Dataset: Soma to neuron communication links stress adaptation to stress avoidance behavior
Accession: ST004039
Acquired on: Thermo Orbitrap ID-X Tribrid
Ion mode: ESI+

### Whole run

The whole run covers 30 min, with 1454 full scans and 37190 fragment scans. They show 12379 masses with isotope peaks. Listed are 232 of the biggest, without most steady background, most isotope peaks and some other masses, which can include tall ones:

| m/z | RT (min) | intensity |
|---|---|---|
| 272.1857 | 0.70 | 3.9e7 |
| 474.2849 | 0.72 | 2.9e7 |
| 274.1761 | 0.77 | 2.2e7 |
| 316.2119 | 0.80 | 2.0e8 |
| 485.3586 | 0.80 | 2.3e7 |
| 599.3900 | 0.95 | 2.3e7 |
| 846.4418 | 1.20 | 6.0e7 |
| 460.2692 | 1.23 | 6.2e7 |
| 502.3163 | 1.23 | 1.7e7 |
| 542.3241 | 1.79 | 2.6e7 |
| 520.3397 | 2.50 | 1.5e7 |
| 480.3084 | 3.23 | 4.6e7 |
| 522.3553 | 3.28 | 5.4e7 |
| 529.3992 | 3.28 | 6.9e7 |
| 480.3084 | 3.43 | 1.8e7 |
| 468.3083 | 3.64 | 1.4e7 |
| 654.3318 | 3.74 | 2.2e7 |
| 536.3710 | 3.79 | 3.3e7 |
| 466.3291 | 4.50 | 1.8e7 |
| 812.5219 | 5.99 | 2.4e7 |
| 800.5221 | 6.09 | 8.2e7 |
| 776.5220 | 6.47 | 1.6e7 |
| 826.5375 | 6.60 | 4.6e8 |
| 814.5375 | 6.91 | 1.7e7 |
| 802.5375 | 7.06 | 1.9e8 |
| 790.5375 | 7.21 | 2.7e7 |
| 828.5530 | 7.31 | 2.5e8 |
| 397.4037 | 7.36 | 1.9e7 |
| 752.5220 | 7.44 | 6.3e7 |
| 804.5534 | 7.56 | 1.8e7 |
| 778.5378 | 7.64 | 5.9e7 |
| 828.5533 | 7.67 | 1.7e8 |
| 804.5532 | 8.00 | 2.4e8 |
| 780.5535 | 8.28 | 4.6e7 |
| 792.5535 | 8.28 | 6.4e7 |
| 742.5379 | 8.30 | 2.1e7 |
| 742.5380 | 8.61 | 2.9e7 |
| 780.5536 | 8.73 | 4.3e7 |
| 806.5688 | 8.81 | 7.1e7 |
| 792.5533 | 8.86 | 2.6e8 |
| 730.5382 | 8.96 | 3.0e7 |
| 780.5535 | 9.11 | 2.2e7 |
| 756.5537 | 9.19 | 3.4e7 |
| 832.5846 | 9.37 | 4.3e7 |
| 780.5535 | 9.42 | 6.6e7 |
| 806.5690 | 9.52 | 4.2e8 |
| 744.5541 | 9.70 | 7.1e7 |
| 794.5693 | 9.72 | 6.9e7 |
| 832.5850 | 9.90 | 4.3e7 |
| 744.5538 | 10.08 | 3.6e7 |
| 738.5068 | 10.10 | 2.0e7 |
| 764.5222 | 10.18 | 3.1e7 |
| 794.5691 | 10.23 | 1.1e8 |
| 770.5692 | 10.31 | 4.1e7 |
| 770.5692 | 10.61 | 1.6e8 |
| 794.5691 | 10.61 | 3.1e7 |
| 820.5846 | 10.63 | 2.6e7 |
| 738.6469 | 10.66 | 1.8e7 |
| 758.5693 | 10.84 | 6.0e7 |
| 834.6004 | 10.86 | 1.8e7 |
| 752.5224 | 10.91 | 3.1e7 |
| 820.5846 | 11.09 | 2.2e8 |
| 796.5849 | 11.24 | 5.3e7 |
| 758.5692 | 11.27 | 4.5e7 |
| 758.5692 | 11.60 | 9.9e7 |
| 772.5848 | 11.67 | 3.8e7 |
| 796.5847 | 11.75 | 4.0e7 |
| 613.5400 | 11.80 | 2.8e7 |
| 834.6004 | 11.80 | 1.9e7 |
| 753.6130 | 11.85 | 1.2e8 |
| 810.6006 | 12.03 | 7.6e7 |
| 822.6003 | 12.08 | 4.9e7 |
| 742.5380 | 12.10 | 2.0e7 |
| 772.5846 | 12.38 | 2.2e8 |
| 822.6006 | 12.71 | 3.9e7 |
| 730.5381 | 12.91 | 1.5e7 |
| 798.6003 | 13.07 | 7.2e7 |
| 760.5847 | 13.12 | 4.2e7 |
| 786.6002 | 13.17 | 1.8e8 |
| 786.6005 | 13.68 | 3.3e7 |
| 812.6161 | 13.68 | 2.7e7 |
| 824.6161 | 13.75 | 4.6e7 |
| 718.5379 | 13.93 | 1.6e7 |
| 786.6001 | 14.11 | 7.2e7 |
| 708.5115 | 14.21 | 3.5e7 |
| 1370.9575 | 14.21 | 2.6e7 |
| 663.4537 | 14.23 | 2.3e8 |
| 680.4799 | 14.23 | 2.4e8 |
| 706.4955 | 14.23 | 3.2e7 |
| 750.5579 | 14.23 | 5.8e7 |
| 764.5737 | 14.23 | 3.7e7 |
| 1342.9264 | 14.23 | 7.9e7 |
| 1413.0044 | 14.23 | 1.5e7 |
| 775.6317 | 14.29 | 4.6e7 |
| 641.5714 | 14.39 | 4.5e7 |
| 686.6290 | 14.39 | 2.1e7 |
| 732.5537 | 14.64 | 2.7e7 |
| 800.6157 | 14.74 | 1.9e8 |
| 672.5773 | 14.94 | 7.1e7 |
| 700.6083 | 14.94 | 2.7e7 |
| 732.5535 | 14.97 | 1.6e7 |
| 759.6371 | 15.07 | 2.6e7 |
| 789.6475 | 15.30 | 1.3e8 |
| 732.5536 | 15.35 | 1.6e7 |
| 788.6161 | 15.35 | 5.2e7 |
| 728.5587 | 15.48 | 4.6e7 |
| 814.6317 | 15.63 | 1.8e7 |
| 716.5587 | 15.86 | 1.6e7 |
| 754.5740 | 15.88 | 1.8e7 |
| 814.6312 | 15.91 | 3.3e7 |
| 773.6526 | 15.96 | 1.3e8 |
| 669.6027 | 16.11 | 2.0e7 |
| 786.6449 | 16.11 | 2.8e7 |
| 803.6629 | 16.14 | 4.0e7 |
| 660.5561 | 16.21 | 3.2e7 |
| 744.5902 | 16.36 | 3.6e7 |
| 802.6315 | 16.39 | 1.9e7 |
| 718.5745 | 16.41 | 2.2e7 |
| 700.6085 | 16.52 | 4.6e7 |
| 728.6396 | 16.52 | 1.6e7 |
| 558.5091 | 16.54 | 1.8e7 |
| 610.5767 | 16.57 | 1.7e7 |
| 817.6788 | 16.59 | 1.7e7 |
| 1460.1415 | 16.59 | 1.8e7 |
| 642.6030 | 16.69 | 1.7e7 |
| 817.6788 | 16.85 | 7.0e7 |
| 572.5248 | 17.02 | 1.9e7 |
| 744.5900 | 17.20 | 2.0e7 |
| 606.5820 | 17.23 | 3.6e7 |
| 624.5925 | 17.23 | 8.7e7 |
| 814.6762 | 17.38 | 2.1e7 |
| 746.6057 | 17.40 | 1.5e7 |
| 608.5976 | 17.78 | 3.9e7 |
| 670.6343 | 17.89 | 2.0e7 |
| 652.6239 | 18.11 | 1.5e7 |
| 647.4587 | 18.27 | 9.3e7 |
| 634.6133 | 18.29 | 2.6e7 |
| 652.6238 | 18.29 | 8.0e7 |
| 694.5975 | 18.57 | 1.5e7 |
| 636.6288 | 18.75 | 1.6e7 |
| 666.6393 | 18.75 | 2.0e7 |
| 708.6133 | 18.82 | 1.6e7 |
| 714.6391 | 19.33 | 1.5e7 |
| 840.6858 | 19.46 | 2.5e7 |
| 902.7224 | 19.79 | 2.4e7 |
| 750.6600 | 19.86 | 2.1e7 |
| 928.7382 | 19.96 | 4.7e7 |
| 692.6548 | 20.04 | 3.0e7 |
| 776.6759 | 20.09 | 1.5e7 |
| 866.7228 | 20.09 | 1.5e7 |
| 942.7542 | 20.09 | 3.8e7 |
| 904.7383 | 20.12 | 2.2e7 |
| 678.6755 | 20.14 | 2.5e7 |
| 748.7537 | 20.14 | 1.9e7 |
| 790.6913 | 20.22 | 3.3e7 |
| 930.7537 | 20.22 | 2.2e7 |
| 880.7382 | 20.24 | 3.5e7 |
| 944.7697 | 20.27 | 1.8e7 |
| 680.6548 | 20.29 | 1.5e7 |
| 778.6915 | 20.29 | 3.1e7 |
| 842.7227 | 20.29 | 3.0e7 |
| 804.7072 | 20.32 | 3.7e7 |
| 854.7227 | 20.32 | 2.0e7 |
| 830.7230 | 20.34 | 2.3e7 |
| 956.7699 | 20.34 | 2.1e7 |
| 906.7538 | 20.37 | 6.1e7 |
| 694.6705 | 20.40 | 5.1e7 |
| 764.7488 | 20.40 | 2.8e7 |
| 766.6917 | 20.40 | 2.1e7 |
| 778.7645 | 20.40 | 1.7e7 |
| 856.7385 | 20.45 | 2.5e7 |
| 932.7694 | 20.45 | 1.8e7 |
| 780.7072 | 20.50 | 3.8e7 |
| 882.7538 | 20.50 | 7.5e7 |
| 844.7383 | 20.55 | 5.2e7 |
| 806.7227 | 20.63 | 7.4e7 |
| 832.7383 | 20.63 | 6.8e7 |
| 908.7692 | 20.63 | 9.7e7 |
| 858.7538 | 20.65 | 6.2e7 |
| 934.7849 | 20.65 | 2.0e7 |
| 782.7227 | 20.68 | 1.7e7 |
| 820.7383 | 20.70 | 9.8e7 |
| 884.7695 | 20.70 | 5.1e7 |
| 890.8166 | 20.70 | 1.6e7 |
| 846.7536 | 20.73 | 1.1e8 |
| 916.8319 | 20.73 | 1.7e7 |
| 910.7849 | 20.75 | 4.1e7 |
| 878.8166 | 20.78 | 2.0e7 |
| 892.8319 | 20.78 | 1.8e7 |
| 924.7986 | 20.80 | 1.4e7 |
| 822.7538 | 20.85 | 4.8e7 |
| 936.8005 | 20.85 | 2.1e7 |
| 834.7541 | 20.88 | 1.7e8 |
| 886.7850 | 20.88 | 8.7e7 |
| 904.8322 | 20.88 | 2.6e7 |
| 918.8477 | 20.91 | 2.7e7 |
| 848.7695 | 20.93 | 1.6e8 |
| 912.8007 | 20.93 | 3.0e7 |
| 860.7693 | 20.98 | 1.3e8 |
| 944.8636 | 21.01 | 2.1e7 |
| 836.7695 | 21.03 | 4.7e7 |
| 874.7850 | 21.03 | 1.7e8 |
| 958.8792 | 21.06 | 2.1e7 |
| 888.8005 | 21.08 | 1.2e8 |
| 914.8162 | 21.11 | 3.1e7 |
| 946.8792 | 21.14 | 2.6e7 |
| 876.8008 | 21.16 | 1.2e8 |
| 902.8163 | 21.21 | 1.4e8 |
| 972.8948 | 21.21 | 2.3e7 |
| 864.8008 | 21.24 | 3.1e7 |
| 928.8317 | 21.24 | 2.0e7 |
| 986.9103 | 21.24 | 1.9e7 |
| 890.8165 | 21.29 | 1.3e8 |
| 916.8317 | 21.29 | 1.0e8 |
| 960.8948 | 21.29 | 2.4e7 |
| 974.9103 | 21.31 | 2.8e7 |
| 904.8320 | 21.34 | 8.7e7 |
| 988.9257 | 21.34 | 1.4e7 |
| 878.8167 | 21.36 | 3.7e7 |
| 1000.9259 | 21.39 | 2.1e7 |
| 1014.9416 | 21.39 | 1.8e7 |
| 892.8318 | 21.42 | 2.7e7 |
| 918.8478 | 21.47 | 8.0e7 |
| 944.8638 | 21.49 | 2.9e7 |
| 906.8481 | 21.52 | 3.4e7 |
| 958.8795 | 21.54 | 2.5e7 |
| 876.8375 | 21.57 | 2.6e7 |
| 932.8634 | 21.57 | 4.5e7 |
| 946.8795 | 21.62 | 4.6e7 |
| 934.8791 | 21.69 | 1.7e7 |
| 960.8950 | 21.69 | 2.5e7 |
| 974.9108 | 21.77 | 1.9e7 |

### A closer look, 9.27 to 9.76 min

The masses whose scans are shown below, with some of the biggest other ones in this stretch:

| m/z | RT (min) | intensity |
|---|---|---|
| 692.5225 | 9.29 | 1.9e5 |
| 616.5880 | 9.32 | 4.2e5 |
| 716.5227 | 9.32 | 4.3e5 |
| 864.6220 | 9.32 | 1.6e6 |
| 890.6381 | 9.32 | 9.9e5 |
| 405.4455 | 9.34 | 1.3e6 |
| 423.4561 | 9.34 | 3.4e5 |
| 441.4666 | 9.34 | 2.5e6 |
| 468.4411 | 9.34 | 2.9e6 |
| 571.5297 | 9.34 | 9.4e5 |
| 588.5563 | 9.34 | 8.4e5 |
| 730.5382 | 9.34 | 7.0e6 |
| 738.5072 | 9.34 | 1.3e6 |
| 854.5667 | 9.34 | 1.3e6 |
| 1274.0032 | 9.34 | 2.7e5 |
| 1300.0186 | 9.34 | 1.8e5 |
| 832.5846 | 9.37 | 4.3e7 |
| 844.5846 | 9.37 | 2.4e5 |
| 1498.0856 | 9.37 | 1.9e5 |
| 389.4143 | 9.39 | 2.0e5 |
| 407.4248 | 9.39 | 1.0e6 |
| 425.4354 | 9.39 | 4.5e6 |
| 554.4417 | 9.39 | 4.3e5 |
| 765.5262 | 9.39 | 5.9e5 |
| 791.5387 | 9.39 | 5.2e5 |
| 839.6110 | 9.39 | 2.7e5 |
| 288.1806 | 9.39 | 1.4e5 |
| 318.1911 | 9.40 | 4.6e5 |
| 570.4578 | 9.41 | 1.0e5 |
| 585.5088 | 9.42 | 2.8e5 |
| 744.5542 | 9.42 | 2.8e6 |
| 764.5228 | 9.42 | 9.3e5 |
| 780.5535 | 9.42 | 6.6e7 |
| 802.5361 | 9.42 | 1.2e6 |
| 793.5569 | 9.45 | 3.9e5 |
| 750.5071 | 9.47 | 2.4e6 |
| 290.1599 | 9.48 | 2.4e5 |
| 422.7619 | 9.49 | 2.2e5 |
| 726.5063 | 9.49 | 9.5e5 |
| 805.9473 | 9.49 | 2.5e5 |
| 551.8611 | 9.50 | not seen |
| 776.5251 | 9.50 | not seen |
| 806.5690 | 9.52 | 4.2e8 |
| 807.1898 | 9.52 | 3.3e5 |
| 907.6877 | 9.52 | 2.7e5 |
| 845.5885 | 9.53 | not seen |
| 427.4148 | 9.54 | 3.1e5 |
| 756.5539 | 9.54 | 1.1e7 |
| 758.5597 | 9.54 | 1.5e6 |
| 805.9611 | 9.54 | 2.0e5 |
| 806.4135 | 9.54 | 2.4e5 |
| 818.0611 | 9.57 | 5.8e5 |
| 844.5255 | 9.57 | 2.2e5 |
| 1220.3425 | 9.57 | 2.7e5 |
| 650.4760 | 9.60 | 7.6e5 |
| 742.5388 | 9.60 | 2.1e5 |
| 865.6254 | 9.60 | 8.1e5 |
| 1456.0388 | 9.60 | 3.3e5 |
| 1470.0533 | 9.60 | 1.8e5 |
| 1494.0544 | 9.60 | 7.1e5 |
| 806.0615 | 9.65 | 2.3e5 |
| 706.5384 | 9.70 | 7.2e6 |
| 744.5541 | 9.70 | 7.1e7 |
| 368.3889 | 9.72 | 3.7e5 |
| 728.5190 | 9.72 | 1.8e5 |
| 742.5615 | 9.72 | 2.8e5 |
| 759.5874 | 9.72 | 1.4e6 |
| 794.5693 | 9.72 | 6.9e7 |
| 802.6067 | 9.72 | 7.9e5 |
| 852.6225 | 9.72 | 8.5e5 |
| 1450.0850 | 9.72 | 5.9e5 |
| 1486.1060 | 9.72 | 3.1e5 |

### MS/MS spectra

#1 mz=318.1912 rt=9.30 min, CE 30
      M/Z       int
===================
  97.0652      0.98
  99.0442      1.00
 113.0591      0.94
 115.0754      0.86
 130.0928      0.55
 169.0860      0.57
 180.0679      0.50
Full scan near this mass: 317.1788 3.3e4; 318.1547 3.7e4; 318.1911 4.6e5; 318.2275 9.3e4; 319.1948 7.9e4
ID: Ion formula probably C15H28NO6+.
Assigned peaks: 97.0652 C6H9O+ | 99.0442 C5H7O2+ | 113.0591 C6H9O2+ | 115.0754 C6H11O2+ | 169.0860 C9H13O3+

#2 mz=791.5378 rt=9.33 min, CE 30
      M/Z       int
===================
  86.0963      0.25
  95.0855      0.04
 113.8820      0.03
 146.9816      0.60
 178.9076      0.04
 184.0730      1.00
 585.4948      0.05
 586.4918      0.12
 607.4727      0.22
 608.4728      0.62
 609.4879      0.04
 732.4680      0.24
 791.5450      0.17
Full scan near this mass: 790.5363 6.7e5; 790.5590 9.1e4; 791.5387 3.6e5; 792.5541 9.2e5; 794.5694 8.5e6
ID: Ion formula probably C43H78NNaO8P+. What was isolated is the M+1 isotope of that ion.

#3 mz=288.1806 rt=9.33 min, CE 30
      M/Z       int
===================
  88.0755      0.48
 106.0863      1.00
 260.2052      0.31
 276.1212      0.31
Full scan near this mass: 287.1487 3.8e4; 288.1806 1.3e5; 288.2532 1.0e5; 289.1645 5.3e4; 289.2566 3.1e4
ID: Ion formula probably C14H26NO5+. The spectrum may be mixed.
Assigned peaks: 88.0755 C4H10NO+ | 106.0863 C4H12NO2+

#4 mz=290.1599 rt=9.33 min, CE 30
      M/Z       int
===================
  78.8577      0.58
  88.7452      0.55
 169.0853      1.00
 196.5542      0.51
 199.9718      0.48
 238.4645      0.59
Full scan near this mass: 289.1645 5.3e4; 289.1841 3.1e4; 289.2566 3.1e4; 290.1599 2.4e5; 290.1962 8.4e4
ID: The ion is C13H24NO6+. This scan alone may not settle the call. Some main peaks are unassigned, so the spectrum may be mixed.

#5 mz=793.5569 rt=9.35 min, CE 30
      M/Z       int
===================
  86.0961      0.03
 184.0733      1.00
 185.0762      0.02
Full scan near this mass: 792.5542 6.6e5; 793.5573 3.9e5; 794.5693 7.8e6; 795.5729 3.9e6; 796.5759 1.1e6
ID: Ion formula probably C45H79NO8P+.

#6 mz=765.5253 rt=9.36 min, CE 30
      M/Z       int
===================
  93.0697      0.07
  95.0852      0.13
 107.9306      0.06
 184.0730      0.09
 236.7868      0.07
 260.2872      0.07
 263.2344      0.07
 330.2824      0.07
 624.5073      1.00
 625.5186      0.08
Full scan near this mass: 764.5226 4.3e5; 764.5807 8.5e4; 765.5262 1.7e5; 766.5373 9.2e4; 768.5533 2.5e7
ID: The ion is C43H75NO8P+. What was isolated is the M+1 isotope of that ion.

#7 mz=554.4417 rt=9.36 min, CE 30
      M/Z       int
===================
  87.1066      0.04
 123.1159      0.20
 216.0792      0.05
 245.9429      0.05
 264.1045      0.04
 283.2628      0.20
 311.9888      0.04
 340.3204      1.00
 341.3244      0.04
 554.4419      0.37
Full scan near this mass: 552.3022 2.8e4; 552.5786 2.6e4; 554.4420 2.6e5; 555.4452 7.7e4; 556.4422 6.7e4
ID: The ion is C32H60NO6+. This scan alone may not settle the call.
Assigned peaks: 123.1159 C9H15+ | 283.2628 C18H35O2+ | 340.3204 C21H42NO2+ | 554.4419 precursor

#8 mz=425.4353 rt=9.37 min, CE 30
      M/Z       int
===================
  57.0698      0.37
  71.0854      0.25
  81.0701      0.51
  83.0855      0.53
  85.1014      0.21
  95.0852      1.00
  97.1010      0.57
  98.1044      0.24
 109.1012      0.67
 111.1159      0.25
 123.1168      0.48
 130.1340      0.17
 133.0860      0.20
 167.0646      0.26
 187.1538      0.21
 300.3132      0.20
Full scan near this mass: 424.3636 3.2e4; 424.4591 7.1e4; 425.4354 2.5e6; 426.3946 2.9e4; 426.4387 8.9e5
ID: Likely formula C28H56O2 ([M+H]+, ion C28H57O2+). Class: Fatty Acyls.
Possible structures for C28H56O2 [M+H]+ (probability): octacos-11-ene-1,28-diol, OCCCCCCCCCCC=CCCCCCCCCCCCCCCCCO: 0.05 | 16-hydroxy-26-methylheptacosan-2-one, CC(=O)CCCCCCCCCCCCCC(O)CCCCCCCCCC(C)C: 0.04 | octacos-10-ene-1,12-diol, CCCCCCCCCCCCCCCCC(O)C=CCCCCCCCCCO: 0.04 | 5-hydroxyoctacosan-9-one, CCCCCCCCCCCCCCCCCCCC(=O)CCCC(O)CCCC: 0.03 | other: 0.84
Assigned peaks: 57.0698 C4H9+ | 71.0854 C5H11+ | 81.0701 C6H9+ | 83.0855 C6H11+ | 85.1014 C6H13+ | 95.0852 C7H11+ | 97.1010 C7H13+ | 109.1012 C8H13+ | 111.1159 C8H15+ | 123.1168 C9H15+

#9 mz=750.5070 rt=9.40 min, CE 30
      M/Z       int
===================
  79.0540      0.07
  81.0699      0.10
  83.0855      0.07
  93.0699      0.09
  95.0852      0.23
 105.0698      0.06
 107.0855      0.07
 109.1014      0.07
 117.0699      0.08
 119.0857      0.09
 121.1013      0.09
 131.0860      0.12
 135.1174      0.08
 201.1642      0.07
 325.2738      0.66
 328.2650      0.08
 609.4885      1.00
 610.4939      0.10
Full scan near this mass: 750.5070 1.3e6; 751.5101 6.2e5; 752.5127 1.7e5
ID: Fragments are those of a phosphatidylethanolamine. Mass fits PE 37:6, C42H72NO8P, as [M+H]+.
Assigned peaks: 79.0540 C6H7+ | 81.0699 C6H9+ | 83.0855 C6H11+ | 93.0699 C7H9+ | 95.0852 C7H11+ | 105.0698 C8H9+ | 107.0855 C8H11+ | 109.1014 C8H13+ | 117.0699 C9H9+ | 119.0857 C9H11+ | 121.1013 C9H13+ | 131.0860 C10H11+ | 135.1174 C10H15+ | 201.1642 C15H21+ | 325.2738 C20H37O3+ | 609.4885 C36H68NO4P+•

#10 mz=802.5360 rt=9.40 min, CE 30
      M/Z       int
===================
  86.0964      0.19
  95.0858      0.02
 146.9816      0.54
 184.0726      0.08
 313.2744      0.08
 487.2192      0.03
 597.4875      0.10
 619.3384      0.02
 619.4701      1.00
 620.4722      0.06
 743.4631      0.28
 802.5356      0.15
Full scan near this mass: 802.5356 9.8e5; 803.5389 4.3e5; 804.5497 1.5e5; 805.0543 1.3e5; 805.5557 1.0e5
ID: Likely formula C44H78NO8P ([M+Na]+, ion C44H78NNaO8P+).
Assigned peaks: 86.0964 C5H12N+ | 146.9816 C2H5NaO4P+ | 597.4875 C39H65O4+ | 743.4631 C41H69NaO8P+ | 802.5356 precursor

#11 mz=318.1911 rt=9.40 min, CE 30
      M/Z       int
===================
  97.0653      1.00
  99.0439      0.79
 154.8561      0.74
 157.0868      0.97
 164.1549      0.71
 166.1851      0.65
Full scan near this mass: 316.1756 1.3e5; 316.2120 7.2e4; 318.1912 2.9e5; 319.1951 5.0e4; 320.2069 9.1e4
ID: Ion formula probably C15H28NO6+. This scan alone may not settle the call.
Assigned peaks: 97.0653 C6H9O+ | 99.0439 C5H7O2+

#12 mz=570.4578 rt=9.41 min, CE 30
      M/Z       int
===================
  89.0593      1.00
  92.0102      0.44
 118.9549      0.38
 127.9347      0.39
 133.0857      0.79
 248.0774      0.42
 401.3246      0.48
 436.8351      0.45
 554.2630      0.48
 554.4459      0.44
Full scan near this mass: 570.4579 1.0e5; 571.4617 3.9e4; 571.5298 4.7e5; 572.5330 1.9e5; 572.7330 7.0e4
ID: The ion is C29H64NO9+. This scan alone may not settle the call.

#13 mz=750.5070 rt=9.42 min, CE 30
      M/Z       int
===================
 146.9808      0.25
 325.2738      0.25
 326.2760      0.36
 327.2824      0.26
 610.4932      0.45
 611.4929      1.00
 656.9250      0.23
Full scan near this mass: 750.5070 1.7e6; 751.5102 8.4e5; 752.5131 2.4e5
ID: Ion formula probably C42H73NO8P+.
Assigned peaks: 325.2738 C20H37O3+ | 610.4932 C36H69NO4P+

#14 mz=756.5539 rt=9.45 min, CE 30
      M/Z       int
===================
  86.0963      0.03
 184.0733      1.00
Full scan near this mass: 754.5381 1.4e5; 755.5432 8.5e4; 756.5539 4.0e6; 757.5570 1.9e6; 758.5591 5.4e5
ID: Likely formula C42H78NO8P ([M+H]+, ion C42H79NO8P+).
Assigned peaks: 184.0733 C5H15NO4P+

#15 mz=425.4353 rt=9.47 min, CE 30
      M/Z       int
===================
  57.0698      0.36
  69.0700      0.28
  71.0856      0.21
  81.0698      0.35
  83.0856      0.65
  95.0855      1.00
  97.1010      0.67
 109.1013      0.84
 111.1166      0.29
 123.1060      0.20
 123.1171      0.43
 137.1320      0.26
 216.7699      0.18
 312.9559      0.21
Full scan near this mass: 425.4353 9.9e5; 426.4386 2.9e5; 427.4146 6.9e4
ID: Likely formula C28H56O2 ([M+H]+, ion C28H57O2+).
Possible structures for C28H56O2 [M+H]+ (probability): octacos-11-ene-1,28-diol, OCCCCCCCCCCC=CCCCCCCCCCCCCCCCCO: 0.05 | 16-hydroxy-26-methylheptacosan-2-one, CC(=O)CCCCCCCCCCCCCC(O)CCCCCCCCCC(C)C: 0.04 | octacos-10-ene-1,12-diol, CCCCCCCCCCCCCCCCC(O)C=CCCCCCCCCCO: 0.04 | 5-hydroxyoctacosan-9-one, CCCCCCCCCCCCCCCCCCCC(=O)CCCC(O)CCCC: 0.03 | other: 0.84
Assigned peaks: 57.0698 C4H9+ | 69.0700 C5H9+ | 71.0856 C5H11+ | 81.0698 C6H9+ | 83.0856 C6H11+ | 95.0855 C7H11+ | 97.1010 C7H13+ | 109.1013 C8H13+ | 111.1166 C8H15+ | 123.1171 C9H15+ | 137.1320 C10H17+

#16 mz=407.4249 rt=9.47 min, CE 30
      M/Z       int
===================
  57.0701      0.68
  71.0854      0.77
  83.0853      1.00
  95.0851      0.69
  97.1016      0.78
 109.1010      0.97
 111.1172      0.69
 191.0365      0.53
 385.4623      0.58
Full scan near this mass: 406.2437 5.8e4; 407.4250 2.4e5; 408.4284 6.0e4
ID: The ion is C28H55O+.
Possible structures for C28H54O [M+H]+ (probability): octacosa-19,22-dien-10-ol, CCCCCC=CCC=CCCCCCCCCC(O)CCCCCCCCC: 0.09 | octacosa-19,22-dien-11-ol, CCCCCC=CCC=CCCCCCCCC(O)CCCCCCCCCC: 0.05 | CCCCCCCCC=CCCCCCCCCCCCCCCCCC(C)=O (in silico): 0.03 | other: 0.83
Assigned peaks: 57.0701 C4H9+ | 71.0854 C5H11+ | 83.0853 C6H11+ | 95.0851 C7H11+ | 97.1016 C7H13+ | 109.1010 C8H13+ | 111.1172 C8H15+

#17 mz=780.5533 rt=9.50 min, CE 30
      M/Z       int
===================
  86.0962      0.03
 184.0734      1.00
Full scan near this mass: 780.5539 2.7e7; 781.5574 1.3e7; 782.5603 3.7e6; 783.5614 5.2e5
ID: Elutes with scan 10, and together they fit one molecule, C44H78NO8P, as [M+Na]+ there and [M+H]+ here. The ion is then C44H79NO8P+.
Assigned peaks: 184.0734 C5H15NO4P+

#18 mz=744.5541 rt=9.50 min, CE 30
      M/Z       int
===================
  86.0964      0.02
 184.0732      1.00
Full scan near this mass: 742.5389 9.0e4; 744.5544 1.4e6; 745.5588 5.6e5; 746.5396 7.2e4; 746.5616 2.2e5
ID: Likely formula C41H78NO8P ([M+H]+, ion C41H79NO8P+).
Assigned peaks: 184.0732 C5H15NO4P+

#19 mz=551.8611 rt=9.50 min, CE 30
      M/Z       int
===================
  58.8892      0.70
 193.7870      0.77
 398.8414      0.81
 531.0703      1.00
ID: Reads as inorganic or metal-containing ion.

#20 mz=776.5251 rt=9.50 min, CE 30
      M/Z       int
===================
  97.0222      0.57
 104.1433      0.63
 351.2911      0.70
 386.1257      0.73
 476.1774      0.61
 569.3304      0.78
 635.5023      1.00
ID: phosphatidylethanolamine; PE 39:7; C44H74NO8P; [M+H]+.
Assigned peaks: 351.2911 C25H37N+• | 635.5023 C42H67O4+

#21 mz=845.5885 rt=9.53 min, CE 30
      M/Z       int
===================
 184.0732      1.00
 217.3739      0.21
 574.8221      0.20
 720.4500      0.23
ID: Ion formula probably C49H83NO8P+.

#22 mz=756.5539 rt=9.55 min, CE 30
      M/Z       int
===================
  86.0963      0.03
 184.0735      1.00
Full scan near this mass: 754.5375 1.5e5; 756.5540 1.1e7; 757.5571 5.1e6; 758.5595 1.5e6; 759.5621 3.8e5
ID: Likely formula C42H78NO8P ([M+H]+, ion C42H79NO8P+).
Assigned peaks: 184.0735 C5H15NO4P+

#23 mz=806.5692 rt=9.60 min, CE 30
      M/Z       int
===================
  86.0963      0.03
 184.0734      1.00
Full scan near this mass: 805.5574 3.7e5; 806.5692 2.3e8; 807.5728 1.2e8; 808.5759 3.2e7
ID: [M+H]+ of PC 38:6, C46H80NO8P.
Assigned peaks: 184.0734 C5H15NO4P+

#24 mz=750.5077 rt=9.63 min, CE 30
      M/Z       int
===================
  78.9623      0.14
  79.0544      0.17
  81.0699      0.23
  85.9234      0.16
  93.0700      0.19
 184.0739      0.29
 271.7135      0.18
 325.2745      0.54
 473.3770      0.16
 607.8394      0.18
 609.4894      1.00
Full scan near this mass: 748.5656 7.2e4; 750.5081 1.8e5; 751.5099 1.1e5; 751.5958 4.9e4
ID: The ion is C42H73NO8P+.

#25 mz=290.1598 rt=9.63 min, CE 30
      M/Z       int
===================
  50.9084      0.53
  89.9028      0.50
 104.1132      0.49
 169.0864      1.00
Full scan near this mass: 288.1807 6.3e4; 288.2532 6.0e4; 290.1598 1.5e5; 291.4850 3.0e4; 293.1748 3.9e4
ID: Ion formula probably C13H24NO6+. Some main peaks are unassigned, so the spectrum may be mixed.

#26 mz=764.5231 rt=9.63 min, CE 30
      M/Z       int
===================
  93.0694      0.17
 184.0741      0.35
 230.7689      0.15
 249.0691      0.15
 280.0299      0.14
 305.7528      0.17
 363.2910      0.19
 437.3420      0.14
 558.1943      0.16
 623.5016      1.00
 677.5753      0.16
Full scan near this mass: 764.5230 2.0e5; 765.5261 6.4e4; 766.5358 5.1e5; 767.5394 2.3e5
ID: Ion formula probably C43H75NO8P+.
Assigned peaks: 93.0694 C7H9+ | 363.2910 C26H37N+• | 623.5016 C41H67O4+

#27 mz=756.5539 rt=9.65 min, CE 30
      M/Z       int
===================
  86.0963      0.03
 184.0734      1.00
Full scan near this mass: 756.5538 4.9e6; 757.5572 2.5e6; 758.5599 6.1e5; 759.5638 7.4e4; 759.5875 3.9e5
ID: Likely formula C42H78NO8P ([M+H]+, ion C42H79NO8P+). Class: Glycerophospholipids.
Assigned peaks: 184.0734 C5H15NO4P+

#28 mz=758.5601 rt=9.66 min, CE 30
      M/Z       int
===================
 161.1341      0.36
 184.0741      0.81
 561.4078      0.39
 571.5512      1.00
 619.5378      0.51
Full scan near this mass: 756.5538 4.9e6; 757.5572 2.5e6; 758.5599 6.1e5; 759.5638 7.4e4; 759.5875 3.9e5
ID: Ion formula probably C42H79NO8P+. What was isolated is the M+2 isotope of that ion.

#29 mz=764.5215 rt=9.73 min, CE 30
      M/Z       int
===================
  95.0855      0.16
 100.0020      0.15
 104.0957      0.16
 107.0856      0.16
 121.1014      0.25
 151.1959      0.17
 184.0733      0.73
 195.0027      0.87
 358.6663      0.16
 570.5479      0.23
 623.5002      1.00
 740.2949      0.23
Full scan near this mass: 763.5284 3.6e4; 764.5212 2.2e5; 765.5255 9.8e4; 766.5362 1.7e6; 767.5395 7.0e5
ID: The ion is C43H75NO8P+. This scan alone may not settle the call.

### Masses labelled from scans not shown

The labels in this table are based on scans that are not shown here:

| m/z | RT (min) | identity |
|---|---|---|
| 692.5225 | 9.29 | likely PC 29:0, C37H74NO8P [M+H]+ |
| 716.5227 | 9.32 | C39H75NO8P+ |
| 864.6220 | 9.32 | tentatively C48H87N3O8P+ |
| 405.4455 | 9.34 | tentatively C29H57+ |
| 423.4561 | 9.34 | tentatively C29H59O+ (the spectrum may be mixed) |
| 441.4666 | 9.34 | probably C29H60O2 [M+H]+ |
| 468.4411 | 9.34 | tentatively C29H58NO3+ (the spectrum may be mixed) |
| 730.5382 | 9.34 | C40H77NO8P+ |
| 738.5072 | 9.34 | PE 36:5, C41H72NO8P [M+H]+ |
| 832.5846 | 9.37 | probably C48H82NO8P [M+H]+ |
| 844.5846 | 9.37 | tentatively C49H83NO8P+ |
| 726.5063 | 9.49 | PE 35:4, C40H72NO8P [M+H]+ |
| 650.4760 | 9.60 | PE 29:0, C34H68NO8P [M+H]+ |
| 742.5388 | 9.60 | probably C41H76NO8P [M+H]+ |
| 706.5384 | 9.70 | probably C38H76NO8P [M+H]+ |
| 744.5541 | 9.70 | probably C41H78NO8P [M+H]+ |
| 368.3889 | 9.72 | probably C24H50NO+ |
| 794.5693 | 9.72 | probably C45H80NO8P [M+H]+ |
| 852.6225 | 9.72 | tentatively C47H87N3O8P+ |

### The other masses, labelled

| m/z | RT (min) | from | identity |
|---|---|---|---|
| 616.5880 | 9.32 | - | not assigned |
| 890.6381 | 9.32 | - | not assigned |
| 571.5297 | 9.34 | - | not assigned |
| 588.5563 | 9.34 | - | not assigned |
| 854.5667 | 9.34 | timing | probably [M+Na]+ of the molecule that gives 832.5846 (C48H82NO8P) |
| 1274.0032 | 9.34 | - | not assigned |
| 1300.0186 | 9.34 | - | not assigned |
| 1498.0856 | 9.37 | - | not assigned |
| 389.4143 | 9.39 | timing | probably [M+H-2H2O]+ of the molecule that gives 425.4354 (C28H56O2) |
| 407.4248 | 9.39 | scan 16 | C28H55O+ |
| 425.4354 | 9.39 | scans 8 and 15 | probably C28H56O2 [M+H]+ |
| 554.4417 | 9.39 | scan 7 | probably C32H60NO6+ |
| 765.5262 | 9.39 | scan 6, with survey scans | probably an isotope peak of 764.5228 |
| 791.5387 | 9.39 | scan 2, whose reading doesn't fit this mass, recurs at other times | not assigned (perhaps background, or a peak's tail) |
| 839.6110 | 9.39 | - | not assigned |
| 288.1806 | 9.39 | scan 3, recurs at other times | tentatively C14H26NO5+ (the spectrum may be mixed) (perhaps background, or a peak's tail) |
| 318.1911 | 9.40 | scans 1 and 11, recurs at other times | tentatively C15H28NO6+ (perhaps background, or a peak's tail) |
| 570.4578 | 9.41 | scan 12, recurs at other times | probably C29H64NO9+ (perhaps background, or a peak's tail) |
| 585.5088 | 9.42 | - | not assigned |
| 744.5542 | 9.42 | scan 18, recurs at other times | probably C41H78NO8P [M+H]+ (perhaps background, or a peak's tail) |
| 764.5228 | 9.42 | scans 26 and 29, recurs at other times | tentatively C43H75NO8P+ (perhaps background, or a peak's tail) |
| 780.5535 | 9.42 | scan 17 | probably C44H78NO8P [M+H]+ |
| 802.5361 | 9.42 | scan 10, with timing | probably [M+Na]+ of the molecule that gives 780.5535 (C44H78NO8P) |
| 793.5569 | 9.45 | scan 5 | perhaps an isotope peak of C45H79NO8P+ |
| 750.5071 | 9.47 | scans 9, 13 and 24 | PE 37:6, C42H72NO8P [M+H]+ |
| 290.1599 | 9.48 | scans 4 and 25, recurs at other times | probably C13H24NO6+ (the spectrum may be mixed) (perhaps background, or a peak's tail) |
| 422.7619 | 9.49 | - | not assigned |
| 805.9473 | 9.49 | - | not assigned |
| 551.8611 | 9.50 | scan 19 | probably an inorganic or metal-containing ion (not in the survey scan, so doubtful) |
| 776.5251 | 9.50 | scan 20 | PE 39:7, C44H74NO8P [M+H]+ (not in the survey scan, so doubtful) |
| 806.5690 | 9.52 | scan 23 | PC 38:6, C46H80NO8P [M+H]+ |
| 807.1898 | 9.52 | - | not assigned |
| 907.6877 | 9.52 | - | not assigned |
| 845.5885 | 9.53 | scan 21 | perhaps an isotope peak of C49H83NO8P+ (not in the survey scan, so doubtful) |
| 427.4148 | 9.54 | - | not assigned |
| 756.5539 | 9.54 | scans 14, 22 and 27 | probably C42H78NO8P [M+H]+ |
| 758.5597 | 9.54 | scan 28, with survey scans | probably an isotope peak of 756.5539 |
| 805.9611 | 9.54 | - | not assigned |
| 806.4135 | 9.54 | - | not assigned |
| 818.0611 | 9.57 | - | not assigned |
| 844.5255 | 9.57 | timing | probably [M+K]+ of the molecule that gives 806.5690 (PC 38:6) |
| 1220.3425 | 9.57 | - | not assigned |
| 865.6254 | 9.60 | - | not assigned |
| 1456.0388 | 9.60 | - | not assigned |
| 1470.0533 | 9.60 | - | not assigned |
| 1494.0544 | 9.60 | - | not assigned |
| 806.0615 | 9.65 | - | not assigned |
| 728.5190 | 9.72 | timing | probably [M+Na]+ of the molecule that gives 706.5384 (C38H76NO8P) |
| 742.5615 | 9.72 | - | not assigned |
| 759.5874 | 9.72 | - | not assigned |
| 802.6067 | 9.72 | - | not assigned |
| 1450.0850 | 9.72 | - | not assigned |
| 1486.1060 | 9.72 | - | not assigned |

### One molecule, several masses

- At 9.37 min, 2 masses probably come from one molecule, C48H82NO8P: 832.5846 [M+H]+ and 854.5667 [M+Na]+.
- At 9.39 min, 2 masses probably come from one molecule, C28H56O2: 425.4354 [M+H]+ and 389.4143 [M+H-2H2O]+.
- At 9.42 min, 2 masses probably come from one molecule, C44H78NO8P: 780.5535 [M+H]+ and 802.5361 [M+Na]+.
- At 9.52 min, 2 masses probably come from one molecule, PC 38:6 (C46H80NO8P): 806.5690 [M+H]+ and 844.5255 [M+K]+.
- At 9.70 min, 2 masses probably come from one molecule, C38H76NO8P: 706.5384 [M+H]+ and 728.5190 [M+Na]+.